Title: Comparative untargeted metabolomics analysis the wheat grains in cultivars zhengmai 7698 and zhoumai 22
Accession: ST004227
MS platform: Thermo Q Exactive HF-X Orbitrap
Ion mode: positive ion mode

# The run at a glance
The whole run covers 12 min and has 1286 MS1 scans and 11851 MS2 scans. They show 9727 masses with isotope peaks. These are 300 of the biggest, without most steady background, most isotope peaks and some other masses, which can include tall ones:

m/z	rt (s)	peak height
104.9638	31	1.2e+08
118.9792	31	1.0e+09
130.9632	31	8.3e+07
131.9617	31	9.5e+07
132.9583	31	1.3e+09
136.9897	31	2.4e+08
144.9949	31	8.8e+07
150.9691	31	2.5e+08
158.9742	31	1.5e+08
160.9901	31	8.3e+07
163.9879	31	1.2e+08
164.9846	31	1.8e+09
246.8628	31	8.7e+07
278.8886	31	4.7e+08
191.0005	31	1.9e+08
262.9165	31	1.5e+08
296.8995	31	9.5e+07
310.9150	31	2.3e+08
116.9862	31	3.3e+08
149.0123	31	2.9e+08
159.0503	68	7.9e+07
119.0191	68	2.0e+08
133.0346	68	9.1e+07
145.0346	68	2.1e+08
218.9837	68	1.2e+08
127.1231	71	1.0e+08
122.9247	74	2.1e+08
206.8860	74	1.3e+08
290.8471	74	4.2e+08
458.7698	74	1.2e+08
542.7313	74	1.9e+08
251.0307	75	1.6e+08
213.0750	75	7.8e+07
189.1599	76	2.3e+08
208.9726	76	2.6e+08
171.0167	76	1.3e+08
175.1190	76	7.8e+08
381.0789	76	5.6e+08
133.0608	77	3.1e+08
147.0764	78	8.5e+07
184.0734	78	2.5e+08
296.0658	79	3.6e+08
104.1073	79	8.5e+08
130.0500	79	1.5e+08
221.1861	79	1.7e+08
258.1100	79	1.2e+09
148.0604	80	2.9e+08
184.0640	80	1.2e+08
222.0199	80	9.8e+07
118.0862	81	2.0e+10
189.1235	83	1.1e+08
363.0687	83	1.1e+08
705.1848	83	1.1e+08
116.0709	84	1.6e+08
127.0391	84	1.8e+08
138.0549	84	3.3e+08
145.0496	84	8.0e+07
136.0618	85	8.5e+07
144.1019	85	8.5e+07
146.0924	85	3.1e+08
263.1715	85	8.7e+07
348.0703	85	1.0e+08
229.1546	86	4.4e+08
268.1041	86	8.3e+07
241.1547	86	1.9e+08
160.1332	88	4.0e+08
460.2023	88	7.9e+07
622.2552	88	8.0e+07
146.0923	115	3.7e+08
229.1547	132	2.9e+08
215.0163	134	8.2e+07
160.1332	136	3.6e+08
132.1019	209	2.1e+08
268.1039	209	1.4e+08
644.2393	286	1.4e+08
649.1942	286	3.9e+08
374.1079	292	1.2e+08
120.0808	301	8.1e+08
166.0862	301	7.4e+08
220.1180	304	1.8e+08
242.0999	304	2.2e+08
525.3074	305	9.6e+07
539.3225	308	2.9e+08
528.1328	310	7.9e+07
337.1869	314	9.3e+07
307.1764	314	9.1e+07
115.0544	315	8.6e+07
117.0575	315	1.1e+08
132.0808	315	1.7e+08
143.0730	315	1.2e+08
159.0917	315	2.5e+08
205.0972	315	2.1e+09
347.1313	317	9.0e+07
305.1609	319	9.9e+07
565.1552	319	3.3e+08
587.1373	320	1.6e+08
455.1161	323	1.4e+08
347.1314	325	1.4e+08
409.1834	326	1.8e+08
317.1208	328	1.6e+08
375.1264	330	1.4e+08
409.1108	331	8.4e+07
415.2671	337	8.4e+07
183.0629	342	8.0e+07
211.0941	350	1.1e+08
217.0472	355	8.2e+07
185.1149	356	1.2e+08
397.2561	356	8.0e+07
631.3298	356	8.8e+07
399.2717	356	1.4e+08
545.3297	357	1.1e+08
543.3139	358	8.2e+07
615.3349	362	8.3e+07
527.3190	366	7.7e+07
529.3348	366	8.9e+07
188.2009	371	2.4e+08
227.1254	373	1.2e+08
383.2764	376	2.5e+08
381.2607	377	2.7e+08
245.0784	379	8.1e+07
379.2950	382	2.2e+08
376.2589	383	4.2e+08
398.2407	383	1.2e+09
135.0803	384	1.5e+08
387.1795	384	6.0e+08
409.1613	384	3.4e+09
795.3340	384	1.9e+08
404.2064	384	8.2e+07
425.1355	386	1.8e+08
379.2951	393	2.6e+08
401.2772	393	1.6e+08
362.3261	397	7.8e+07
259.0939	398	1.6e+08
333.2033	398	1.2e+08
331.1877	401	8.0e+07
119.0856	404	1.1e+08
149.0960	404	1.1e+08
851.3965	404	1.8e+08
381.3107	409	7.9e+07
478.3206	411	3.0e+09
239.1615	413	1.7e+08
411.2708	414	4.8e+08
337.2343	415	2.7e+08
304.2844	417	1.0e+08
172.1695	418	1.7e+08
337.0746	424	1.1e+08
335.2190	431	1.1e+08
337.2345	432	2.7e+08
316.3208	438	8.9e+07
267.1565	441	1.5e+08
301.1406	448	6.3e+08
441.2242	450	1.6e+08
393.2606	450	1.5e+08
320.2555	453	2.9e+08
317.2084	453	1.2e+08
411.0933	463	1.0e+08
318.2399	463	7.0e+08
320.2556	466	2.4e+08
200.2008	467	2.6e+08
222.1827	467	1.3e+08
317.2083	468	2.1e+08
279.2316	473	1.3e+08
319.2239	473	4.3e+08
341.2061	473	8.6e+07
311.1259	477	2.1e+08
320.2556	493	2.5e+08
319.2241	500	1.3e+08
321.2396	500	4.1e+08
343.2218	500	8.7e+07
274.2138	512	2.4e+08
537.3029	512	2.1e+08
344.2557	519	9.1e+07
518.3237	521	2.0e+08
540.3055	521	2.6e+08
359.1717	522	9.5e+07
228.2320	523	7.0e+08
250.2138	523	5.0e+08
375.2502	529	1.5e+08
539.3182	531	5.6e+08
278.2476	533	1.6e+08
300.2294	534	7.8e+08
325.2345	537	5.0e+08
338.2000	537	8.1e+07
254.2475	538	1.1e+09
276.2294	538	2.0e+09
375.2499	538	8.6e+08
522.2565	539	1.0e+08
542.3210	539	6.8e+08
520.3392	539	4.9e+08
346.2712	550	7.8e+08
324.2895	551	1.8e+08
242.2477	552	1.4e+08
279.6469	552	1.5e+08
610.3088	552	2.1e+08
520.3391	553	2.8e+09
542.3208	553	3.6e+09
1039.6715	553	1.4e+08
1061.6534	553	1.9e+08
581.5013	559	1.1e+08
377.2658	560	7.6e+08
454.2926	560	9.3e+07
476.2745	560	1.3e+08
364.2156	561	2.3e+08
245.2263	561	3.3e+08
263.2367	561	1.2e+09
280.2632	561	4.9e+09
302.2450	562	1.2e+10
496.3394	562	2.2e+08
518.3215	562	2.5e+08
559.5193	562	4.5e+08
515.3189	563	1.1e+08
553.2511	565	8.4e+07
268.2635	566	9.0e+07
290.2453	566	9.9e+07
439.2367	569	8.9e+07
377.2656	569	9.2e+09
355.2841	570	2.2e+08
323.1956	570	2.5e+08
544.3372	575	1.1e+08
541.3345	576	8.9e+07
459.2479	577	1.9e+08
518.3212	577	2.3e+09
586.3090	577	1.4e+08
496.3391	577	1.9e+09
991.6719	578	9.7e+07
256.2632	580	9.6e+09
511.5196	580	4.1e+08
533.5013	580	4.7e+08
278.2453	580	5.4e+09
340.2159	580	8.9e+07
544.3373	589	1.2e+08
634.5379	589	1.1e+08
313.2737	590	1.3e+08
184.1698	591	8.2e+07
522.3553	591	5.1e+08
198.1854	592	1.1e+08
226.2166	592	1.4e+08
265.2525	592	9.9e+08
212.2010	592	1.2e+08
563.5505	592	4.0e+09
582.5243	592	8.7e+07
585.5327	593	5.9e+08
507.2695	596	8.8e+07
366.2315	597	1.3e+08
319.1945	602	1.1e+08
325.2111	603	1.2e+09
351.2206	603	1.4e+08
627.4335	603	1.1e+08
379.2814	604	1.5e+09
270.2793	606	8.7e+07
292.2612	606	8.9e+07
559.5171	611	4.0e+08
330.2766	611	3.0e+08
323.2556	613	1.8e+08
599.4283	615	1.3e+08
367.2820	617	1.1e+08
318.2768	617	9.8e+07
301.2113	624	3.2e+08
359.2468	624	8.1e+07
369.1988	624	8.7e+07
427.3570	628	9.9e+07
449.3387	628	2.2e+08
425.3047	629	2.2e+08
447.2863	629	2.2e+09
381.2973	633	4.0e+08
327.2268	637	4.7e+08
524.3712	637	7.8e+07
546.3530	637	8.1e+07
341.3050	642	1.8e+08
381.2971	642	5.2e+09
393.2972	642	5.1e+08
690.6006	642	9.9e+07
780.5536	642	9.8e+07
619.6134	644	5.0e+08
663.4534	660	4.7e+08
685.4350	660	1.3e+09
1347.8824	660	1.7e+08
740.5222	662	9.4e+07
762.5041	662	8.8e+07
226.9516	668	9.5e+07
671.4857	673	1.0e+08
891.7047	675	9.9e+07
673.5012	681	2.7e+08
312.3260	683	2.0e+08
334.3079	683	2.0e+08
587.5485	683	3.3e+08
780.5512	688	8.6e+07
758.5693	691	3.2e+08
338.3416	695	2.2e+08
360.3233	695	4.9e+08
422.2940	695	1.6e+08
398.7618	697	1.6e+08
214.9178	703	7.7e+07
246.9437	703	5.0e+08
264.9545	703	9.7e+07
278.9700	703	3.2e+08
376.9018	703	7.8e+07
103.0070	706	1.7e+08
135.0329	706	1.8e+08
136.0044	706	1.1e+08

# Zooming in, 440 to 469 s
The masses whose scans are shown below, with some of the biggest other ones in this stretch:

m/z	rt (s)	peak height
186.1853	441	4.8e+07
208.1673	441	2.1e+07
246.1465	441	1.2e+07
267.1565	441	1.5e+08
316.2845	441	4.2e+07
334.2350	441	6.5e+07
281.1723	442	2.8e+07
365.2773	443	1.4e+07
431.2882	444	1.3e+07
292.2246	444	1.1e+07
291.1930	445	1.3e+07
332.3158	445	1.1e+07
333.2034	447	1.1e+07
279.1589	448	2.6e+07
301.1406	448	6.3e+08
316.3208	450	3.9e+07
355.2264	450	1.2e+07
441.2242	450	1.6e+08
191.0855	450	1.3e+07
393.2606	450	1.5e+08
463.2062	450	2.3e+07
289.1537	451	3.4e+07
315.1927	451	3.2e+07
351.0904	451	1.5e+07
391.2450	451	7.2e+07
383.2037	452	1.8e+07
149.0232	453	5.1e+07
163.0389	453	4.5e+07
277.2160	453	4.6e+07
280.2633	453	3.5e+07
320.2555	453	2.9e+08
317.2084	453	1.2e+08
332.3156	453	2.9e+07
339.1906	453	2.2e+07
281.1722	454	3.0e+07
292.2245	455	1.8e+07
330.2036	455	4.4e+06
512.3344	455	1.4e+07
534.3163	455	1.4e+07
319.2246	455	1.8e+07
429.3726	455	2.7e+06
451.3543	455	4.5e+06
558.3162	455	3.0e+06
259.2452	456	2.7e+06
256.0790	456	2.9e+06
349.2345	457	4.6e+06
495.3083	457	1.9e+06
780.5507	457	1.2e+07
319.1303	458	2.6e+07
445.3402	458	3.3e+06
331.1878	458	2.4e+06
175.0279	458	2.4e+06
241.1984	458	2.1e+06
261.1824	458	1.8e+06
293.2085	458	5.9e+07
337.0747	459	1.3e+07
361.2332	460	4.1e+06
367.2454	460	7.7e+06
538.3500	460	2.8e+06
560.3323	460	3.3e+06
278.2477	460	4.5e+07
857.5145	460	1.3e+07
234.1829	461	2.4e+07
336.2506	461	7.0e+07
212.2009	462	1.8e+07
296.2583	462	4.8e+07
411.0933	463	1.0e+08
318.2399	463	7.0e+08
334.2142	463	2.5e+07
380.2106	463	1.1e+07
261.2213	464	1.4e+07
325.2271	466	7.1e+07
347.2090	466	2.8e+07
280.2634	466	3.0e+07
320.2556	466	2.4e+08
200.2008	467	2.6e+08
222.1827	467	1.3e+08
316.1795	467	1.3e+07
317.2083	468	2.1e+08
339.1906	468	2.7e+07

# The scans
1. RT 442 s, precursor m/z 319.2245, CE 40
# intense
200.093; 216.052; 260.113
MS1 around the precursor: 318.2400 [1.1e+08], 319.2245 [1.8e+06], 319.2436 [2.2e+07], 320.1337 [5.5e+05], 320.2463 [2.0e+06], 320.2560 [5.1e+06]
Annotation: Ion formula C18H32NaO3+; adduct and structure open. This ion alone may not settle the call. The spectrum may be mixed.

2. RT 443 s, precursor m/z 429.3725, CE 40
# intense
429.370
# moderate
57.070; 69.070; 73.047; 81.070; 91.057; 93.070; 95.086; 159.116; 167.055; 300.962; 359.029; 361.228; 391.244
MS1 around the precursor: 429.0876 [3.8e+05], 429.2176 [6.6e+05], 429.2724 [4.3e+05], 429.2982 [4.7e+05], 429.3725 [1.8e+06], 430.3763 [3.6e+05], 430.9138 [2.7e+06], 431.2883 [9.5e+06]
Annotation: By mass alone: 95.086 C7H11+, 93.070 C7H9+, 81.070 C6H9+, 69.070 C5H9+, 57.070 C4H9+. The spectrum may be mixed.

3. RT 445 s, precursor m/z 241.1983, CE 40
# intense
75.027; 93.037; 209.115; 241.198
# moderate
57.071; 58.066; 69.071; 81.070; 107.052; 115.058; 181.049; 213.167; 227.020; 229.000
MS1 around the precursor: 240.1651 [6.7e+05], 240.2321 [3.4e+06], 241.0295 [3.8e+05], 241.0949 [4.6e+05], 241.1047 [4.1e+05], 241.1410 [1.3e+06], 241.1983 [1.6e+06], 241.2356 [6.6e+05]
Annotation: By mass alone: 81.070 C6H9+, 69.071 C5H9+, 57.071 C4H9+. The spectrum may be mixed.

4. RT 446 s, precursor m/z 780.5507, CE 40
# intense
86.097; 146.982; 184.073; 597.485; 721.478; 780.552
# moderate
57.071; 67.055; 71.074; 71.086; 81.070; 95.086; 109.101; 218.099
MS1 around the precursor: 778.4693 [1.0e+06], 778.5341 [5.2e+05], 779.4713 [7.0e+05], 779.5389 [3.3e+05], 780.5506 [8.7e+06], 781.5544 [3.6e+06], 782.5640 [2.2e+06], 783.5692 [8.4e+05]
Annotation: Ion formula C42H80NNaO8P+; adduct and structure open. Class: Glycerophospholipids.
Fragment ions: 780.552 = precursor | 721.478 = C39H71NaO8P+ (C3H9N lost) | 146.982 = C2H5NaO4P+ | 109.101 = C8H13+ | 95.086 = C7H11+ | 86.097 = C5H12N+ | 81.070 = C6H9+ | 71.086 = C5H11+ | 67.055 = C5H7+ | 57.071 = C4H9+

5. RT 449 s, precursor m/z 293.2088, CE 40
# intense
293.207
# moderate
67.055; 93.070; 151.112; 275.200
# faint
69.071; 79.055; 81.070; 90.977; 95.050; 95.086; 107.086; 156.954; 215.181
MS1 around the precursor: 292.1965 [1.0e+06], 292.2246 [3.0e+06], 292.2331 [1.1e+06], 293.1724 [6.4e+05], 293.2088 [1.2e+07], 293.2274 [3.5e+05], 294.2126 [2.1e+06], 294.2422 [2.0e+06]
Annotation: Precursor loses H2O to 275.200. By mass alone: 95.086 C7H11+, 93.070 C7H9+, 81.070 C6H9+, 79.055 C6H7+, 69.071 C5H9+, 67.055 C5H7+.

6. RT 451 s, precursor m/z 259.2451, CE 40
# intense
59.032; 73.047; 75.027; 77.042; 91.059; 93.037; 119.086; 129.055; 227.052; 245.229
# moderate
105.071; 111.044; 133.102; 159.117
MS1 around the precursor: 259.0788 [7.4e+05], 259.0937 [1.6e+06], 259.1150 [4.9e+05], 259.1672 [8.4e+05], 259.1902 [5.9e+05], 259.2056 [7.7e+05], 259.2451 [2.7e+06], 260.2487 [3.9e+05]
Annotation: No annotation. The spectrum may be mixed.

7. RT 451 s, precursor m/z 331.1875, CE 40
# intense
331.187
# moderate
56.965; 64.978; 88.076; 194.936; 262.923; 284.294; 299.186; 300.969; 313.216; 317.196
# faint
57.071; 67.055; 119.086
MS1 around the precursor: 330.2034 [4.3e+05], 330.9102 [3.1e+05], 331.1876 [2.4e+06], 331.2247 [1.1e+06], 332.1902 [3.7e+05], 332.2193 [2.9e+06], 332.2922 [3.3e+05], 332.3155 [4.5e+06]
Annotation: Tentative composition C18H28NaO4+. A better scan would help confirm this.

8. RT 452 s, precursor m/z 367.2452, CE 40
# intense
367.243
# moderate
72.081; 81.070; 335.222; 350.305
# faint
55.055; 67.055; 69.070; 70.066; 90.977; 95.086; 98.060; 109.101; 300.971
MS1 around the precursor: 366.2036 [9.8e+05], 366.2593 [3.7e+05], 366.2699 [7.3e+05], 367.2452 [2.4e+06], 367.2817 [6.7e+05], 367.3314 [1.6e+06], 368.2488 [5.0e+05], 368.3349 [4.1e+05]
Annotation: By mass alone: 109.101 C8H13+, 98.060 C5H8NO+, 95.086 C7H11+, 81.070 C6H9+, 72.081 C4H10N+, 70.066 C4H8N+, 69.070 C5H9+, 67.055 C5H7+, 55.055 C4H7+. The spectrum may be mixed.

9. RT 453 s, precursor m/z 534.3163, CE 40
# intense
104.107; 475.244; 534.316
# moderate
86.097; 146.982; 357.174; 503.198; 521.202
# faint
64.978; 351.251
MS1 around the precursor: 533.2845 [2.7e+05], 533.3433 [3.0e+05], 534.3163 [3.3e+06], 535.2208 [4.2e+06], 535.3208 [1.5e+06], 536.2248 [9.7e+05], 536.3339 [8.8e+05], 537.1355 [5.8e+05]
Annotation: Tentatively the lipid LPC 16:0;O (C24H50NO8P, [M+Na]+).
Fragment ions: 534.316 = precursor | 475.244 = C21H41NaO8P+ (C3H9N lost) | 351.251 = C19H36NaO4+ | 146.982 = C2H5NaO4P+ | 104.107 = C5H14NO+ | 86.097 = C5H12N+

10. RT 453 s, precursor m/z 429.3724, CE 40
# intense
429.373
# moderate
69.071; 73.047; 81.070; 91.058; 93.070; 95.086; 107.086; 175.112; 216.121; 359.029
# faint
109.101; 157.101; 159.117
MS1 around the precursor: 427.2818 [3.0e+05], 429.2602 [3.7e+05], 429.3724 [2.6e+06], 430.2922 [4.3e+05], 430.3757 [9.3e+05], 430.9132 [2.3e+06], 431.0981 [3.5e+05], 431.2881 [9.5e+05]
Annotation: Likely formula C29H48O2 ([M+H]+, ion C29H49O2+). Class: Steroids and steroid derivatives.
Structure candidates for C29H48O2 [M+H]+, most likely first: CCC(CCC(C)C1CCC2C3C(=O)C=C4CC(O)CCC4(C)C3CCC12C)C(C)C: 0.28 | CCC(CCC(C)C1CCC2C3C(C=O)=C4CC(O)CCC4(C)C3CCC12C)C(C)C: 0.06 | 1alpha-Hydroxyvitamin D5, C=C1C(=CC=C2CCCC3(C)C2CCC3C(C)CCC(CC)C(C)C)CC(O)CC1O: 0.03 | Stigmastane-3,6-dione, CCC(CCC(C)C1CCC2C3CC(=O)C4CC(=O)CCC4(C)C3CCC12C)C(C)C: 0.03 | other: 0.60
Fragment ions: 429.373 = precursor | 175.112 = C12H15O+ | 159.117 = C12H15+ | 157.101 = C12H13+ | 109.101 = C8H13+ | 107.086 = C8H11+ | 95.086 = C7H11+ | 93.070 = C7H9+ | 81.070 = C6H9+ | 69.071 = C5H9+

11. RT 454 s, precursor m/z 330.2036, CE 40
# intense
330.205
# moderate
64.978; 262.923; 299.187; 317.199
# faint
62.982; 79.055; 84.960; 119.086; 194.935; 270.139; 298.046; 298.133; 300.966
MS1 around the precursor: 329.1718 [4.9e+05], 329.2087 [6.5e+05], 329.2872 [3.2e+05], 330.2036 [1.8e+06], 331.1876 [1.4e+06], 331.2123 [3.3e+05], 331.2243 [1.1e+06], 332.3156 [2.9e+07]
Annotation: Ion formula C18H29NNaO3+; adduct and structure open. This ion alone may not settle the call.

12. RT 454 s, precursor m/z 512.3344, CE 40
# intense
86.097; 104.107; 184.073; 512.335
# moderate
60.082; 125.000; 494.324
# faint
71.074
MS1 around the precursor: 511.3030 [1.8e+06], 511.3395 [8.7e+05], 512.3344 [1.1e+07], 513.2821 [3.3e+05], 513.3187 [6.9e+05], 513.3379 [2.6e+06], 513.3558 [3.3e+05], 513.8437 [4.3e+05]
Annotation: Appears at about the same time as scan 9, and together they fit one molecule, C24H50NO8P, as [M+Na]+ there and [M+H]+ here. Tentatively the lipid LPC 16:0;O (C24H50NO8P, [M+H]+).
Fragment ions: 512.335 = precursor | 494.324 = C24H49NO7P+ (H2O lost) | 184.073 = C5H15NO4P+ | 125.000 = C2H6O4P+ | 104.107 = C5H14NO+ | 86.097 = C5H12N+ | 60.082 = C3H10N+

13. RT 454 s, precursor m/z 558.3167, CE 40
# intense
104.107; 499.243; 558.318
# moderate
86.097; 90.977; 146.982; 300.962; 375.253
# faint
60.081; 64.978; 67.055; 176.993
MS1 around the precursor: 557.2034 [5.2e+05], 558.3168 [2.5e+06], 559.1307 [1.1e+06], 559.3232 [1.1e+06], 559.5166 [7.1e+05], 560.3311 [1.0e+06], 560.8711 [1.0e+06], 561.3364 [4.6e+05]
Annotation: Likely formula C26H50NO8P ([M+Na]+, ion C26H50NNaO8P+). Class: Glycerophospholipids.
Fragment ions: 558.318 = precursor | 499.243 = C23H41NaO8P+ (C3H9N lost) | 375.253 = C23H35O4+ | 176.993 = C3H7NaO5P+ | 146.982 = C2H5NaO4P+ | 104.107 = C5H14NO+ | 86.097 = C5H12N+ | 67.055 = C5H7+ | 60.081 = C3H10N+

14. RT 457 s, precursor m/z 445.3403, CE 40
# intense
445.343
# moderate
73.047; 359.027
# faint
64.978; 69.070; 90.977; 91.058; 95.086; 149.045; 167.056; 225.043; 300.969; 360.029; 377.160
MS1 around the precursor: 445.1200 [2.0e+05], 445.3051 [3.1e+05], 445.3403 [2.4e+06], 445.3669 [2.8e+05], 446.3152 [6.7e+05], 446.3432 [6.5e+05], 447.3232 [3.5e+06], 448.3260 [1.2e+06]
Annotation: Reads as siloxane background ion.

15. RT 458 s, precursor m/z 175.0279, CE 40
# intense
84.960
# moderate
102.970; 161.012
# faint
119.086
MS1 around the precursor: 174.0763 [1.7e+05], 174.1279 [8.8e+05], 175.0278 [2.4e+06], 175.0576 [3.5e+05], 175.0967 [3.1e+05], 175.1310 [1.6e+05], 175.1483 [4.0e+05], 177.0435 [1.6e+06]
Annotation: Reads as inorganic or metal-containing ion.

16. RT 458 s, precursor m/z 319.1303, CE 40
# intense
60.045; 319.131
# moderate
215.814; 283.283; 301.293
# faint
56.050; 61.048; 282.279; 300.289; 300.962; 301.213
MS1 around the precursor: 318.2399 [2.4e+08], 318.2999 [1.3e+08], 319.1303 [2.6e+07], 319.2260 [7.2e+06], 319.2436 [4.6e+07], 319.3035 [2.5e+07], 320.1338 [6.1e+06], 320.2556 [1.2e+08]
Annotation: Ion formula C19H20NaO3+; adduct and structure open. This ion alone may not settle the call. The spectrum may be mixed.

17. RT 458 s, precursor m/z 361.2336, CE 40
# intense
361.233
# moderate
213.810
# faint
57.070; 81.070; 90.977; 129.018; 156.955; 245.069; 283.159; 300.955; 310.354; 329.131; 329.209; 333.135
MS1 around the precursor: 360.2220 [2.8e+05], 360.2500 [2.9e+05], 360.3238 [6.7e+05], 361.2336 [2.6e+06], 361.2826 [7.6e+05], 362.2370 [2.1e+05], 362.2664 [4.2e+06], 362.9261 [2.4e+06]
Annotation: By mass alone: 81.070 C6H9+, 57.070 C4H9+.

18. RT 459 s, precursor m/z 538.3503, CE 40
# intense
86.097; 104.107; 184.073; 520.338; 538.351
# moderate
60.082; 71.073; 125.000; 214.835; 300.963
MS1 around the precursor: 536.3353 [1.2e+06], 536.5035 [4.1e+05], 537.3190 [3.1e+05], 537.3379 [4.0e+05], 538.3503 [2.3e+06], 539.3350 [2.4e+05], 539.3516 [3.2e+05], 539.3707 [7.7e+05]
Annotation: Likely the lipid LPC 18:1;O (C26H52NO8P, [M+H]+).
Fragment ions: 538.351 = precursor | 184.073 = C5H15NO4P+ | 125.000 = C2H6O4P+ | 104.107 = C5H14NO+ | 86.097 = C5H12N+ | 60.082 = C3H10N+

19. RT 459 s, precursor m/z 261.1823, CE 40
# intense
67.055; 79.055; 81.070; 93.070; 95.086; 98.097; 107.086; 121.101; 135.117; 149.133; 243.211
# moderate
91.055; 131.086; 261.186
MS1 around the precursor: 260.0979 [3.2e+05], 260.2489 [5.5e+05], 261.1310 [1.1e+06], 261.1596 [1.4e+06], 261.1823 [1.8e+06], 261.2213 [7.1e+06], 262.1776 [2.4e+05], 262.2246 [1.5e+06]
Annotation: Tentative composition C15H26NaO2+. The spectrum may be mixed.
Fragment ions: 261.186 = precursor | 149.133 = C11H17+ | 135.117 = C10H15+ | 131.086 = C10H11+ | 121.101 = C9H13+ | 107.086 = C8H11+ | 95.086 = C7H11+ | 93.070 = C7H9+ | 91.055 = C7H7+ | 81.070 = C6H9+ | 79.055 = C6H7+ | 67.055 = C5H7+

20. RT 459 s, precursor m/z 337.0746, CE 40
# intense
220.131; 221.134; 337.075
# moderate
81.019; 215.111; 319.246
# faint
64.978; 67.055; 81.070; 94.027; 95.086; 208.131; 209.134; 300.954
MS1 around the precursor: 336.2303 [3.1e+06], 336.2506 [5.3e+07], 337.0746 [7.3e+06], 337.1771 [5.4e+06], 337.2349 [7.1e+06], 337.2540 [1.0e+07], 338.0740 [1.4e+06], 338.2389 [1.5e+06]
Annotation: By mass alone: 95.086 C7H11+, 81.070 C6H9+, 67.055 C5H7+. The spectrum may be mixed.

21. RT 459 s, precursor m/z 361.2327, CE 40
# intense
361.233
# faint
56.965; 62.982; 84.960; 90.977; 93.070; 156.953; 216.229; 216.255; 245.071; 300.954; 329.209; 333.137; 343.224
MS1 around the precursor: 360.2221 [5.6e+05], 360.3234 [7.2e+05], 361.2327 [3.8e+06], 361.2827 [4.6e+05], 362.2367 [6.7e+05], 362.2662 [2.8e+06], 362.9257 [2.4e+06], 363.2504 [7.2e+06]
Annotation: Precursor loses H2O to 343.224, CH4O to 329.209. By mass alone: 93.070 C7H9+.

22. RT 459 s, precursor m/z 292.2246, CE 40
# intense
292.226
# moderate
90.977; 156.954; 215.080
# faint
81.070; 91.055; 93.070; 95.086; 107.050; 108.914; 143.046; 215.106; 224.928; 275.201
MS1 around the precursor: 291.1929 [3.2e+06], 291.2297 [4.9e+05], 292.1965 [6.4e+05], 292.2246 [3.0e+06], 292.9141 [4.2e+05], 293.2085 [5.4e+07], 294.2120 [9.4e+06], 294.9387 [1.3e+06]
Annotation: By mass alone: 95.086 C7H11+, 91.055 C7H7+, 81.070 C6H9+.

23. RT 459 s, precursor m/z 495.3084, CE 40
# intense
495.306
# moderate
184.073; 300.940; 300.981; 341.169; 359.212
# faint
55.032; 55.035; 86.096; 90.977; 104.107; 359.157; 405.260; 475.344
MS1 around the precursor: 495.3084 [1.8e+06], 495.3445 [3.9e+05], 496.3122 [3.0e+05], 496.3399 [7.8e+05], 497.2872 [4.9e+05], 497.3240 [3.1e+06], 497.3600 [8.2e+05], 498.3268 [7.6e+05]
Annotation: By mass alone: 104.107 C5H14NO+, 86.096 C5H12N+. Often a marker: 104.107 (choline); isomers are possible.

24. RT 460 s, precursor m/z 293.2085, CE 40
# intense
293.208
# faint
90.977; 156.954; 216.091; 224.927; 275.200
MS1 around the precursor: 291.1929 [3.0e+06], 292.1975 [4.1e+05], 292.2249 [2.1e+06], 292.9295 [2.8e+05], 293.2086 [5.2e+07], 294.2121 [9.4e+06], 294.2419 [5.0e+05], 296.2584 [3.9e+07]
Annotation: Tentative composition C16H30NaO3+. This ion alone may not settle the call.

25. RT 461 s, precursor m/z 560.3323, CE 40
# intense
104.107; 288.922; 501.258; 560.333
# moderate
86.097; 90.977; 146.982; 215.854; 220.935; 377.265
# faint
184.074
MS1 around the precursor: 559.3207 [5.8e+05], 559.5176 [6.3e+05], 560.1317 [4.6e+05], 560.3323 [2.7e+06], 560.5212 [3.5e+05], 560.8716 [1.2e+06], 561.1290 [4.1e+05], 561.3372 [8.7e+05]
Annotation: Elutes with scan 18, and together they fit one molecule, C26H52NO8P, as [M+H]+ there and [M+Na]+ here. Tentatively the lipid LPC 18:1;O (C26H52NO8P, [M+Na]+).
Fragment ions: 560.333 = precursor | 501.258 = C23H43NaO8P+ (C3H9N lost) | 146.982 = C2H5NaO4P+ | 104.107 = C5H14NO+ | 86.097 = C5H12N+

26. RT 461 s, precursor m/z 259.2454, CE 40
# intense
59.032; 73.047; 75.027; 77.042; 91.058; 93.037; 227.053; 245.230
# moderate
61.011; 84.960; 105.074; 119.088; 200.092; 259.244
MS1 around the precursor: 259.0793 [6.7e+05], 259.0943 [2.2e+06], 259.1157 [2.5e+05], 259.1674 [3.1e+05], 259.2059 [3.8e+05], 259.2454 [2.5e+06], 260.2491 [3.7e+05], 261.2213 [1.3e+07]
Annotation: Not annotated. The spectrum may be mixed.

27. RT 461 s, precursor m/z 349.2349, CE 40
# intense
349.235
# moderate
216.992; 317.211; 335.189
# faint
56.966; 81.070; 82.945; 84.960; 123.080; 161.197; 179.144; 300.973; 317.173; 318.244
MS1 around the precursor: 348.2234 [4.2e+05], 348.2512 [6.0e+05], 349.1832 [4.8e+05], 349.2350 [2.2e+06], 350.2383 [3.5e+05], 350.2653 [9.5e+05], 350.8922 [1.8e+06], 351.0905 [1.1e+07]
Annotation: Precursor loses CH4O to 317.211. By mass alone: 81.070 C6H9+.

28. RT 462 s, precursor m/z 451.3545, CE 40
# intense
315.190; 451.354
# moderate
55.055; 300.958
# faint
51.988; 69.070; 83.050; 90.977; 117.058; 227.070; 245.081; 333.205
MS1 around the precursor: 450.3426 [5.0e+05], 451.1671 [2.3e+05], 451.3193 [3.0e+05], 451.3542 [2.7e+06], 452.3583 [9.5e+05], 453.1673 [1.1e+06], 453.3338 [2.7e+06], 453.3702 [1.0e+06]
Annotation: Ion formula C29H48NaO2+; adduct and structure open. This ion alone may not settle the call.

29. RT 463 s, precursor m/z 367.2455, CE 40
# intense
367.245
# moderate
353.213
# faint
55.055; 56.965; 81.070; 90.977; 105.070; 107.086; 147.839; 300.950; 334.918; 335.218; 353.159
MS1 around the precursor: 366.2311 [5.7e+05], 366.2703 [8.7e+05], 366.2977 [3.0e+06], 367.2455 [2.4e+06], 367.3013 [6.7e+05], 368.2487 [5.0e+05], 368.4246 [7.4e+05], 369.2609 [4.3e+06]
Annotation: By mass alone: 107.086 C8H11+, 105.070 C8H9+, 81.070 C6H9+, 55.055 C4H7+.

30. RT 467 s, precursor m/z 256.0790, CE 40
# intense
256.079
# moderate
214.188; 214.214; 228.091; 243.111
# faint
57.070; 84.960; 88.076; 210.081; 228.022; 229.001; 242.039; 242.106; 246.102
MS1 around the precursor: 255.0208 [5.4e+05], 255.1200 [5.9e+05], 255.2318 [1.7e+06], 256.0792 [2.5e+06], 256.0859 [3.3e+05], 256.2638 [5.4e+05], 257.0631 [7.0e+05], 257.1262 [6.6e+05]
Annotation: By mass alone: 88.076 C4H10NO+, 57.070 C4H9+.

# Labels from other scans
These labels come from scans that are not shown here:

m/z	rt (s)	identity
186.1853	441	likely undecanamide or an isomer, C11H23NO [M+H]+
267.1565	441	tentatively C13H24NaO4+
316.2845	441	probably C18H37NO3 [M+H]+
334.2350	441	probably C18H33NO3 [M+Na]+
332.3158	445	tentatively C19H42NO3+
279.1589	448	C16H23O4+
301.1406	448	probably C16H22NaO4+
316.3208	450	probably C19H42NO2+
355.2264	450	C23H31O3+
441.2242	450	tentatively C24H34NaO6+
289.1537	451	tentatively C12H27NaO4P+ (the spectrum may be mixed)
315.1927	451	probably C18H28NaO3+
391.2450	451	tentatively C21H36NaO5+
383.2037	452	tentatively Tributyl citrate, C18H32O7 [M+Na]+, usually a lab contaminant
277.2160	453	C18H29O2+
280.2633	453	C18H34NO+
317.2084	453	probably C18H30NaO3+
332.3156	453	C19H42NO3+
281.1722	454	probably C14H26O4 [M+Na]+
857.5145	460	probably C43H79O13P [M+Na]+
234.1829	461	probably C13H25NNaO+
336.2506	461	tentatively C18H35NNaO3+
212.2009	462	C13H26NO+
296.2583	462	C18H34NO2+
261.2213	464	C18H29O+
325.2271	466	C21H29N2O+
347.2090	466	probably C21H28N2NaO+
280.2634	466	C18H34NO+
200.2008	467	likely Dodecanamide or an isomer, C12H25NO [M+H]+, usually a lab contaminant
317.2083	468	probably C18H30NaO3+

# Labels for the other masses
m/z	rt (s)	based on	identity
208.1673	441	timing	probably [M+Na]+ of the molecule that gives 186.1853 (likely undecanamide or an isomer)
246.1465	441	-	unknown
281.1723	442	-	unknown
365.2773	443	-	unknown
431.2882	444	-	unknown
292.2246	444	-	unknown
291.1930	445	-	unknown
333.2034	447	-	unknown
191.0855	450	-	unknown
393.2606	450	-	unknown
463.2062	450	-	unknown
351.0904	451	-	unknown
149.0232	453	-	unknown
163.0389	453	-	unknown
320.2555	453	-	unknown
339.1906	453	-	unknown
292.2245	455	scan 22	unknown
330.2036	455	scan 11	probably C18H29NNaO3+
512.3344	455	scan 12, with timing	probably [M+H]+ of the molecule that gives 534.3163 (tentatively LPC 16:0;O)
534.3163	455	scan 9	tentatively LPC 16:0;O, C24H50NO8P [M+Na]+
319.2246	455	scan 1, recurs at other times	probably C18H32NaO3+ (the spectrum may be mixed) (perhaps background, or a peak's tail)
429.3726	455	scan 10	probably C29H48O2 [M+H]+
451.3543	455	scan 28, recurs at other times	probably C29H48NaO2+ (perhaps background, or a peak's tail)
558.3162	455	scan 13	probably C26H50NO8P [M+Na]+
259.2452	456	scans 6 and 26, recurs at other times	unknown (perhaps background, or a peak's tail)
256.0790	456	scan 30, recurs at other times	unknown (perhaps background, or a peak's tail)
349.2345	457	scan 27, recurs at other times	unknown (perhaps background, or a peak's tail)
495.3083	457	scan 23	unknown
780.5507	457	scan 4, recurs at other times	C42H80NNaO8P+ (perhaps background, or a peak's tail)
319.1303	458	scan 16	probably C19H20NaO3+ (the spectrum may be mixed)
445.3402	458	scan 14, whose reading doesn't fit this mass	unknown
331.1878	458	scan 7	tentatively C18H28NaO4+
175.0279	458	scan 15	probably an inorganic or metal-containing ion
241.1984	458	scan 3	unknown
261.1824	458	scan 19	tentatively C15H26NaO2+ (the spectrum may be mixed)
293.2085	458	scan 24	tentatively C16H30NaO3+
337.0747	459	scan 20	unknown
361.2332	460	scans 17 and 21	unknown
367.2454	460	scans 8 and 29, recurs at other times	unknown (perhaps background, or a peak's tail)
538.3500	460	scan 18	likely LPC 18:1;O, C26H52NO8P [M+H]+
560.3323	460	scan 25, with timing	probably [M+Na]+ of the molecule that gives 538.3500 (likely LPC 18:1;O)
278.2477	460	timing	probably [M+H-H2O]+ of the molecule that gives 296.2583 (C18H33NO2)
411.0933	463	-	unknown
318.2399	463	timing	probably [M+Na]+ of the molecule that gives 296.2583 (C18H33NO2)
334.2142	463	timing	probably [M+K]+ of the molecule that gives 296.2583 (C18H33NO2)
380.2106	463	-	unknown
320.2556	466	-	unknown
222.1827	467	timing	probably [M+Na]+ of the molecule that gives 200.2008 (likely Dodecanamide or an isomer), usually a lab contaminant
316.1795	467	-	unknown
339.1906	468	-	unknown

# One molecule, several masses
- At 441 s, 2 masses probably come from one molecule, likely undecanamide or an isomer (C11H23NO): 186.1853 [M+H]+ and 208.1673 [M+Na]+.
- At 455 s, 2 masses probably come from one molecule, tentatively LPC 16:0;O (C24H50NO8P): 534.3163 [M+Na]+ and 512.3344 [M+H]+.
- At 460 s, 2 masses probably come from one molecule, likely LPC 18:1;O (C26H52NO8P): 538.3500 [M+H]+ and 560.3323 [M+Na]+.
- At 462 s, 4 masses probably come from one molecule, C18H33NO2: 296.2583 [M+H]+, 318.2399 [M+Na]+, 334.2142 [M+K]+ and 278.2477 [M+H-H2O]+.
- At 467 s, 2 masses probably come from one molecule, likely Dodecanamide or an isomer (C12H25NO), usually a lab contaminant: 200.2008 [M+H]+ and 222.1827 [M+Na]+.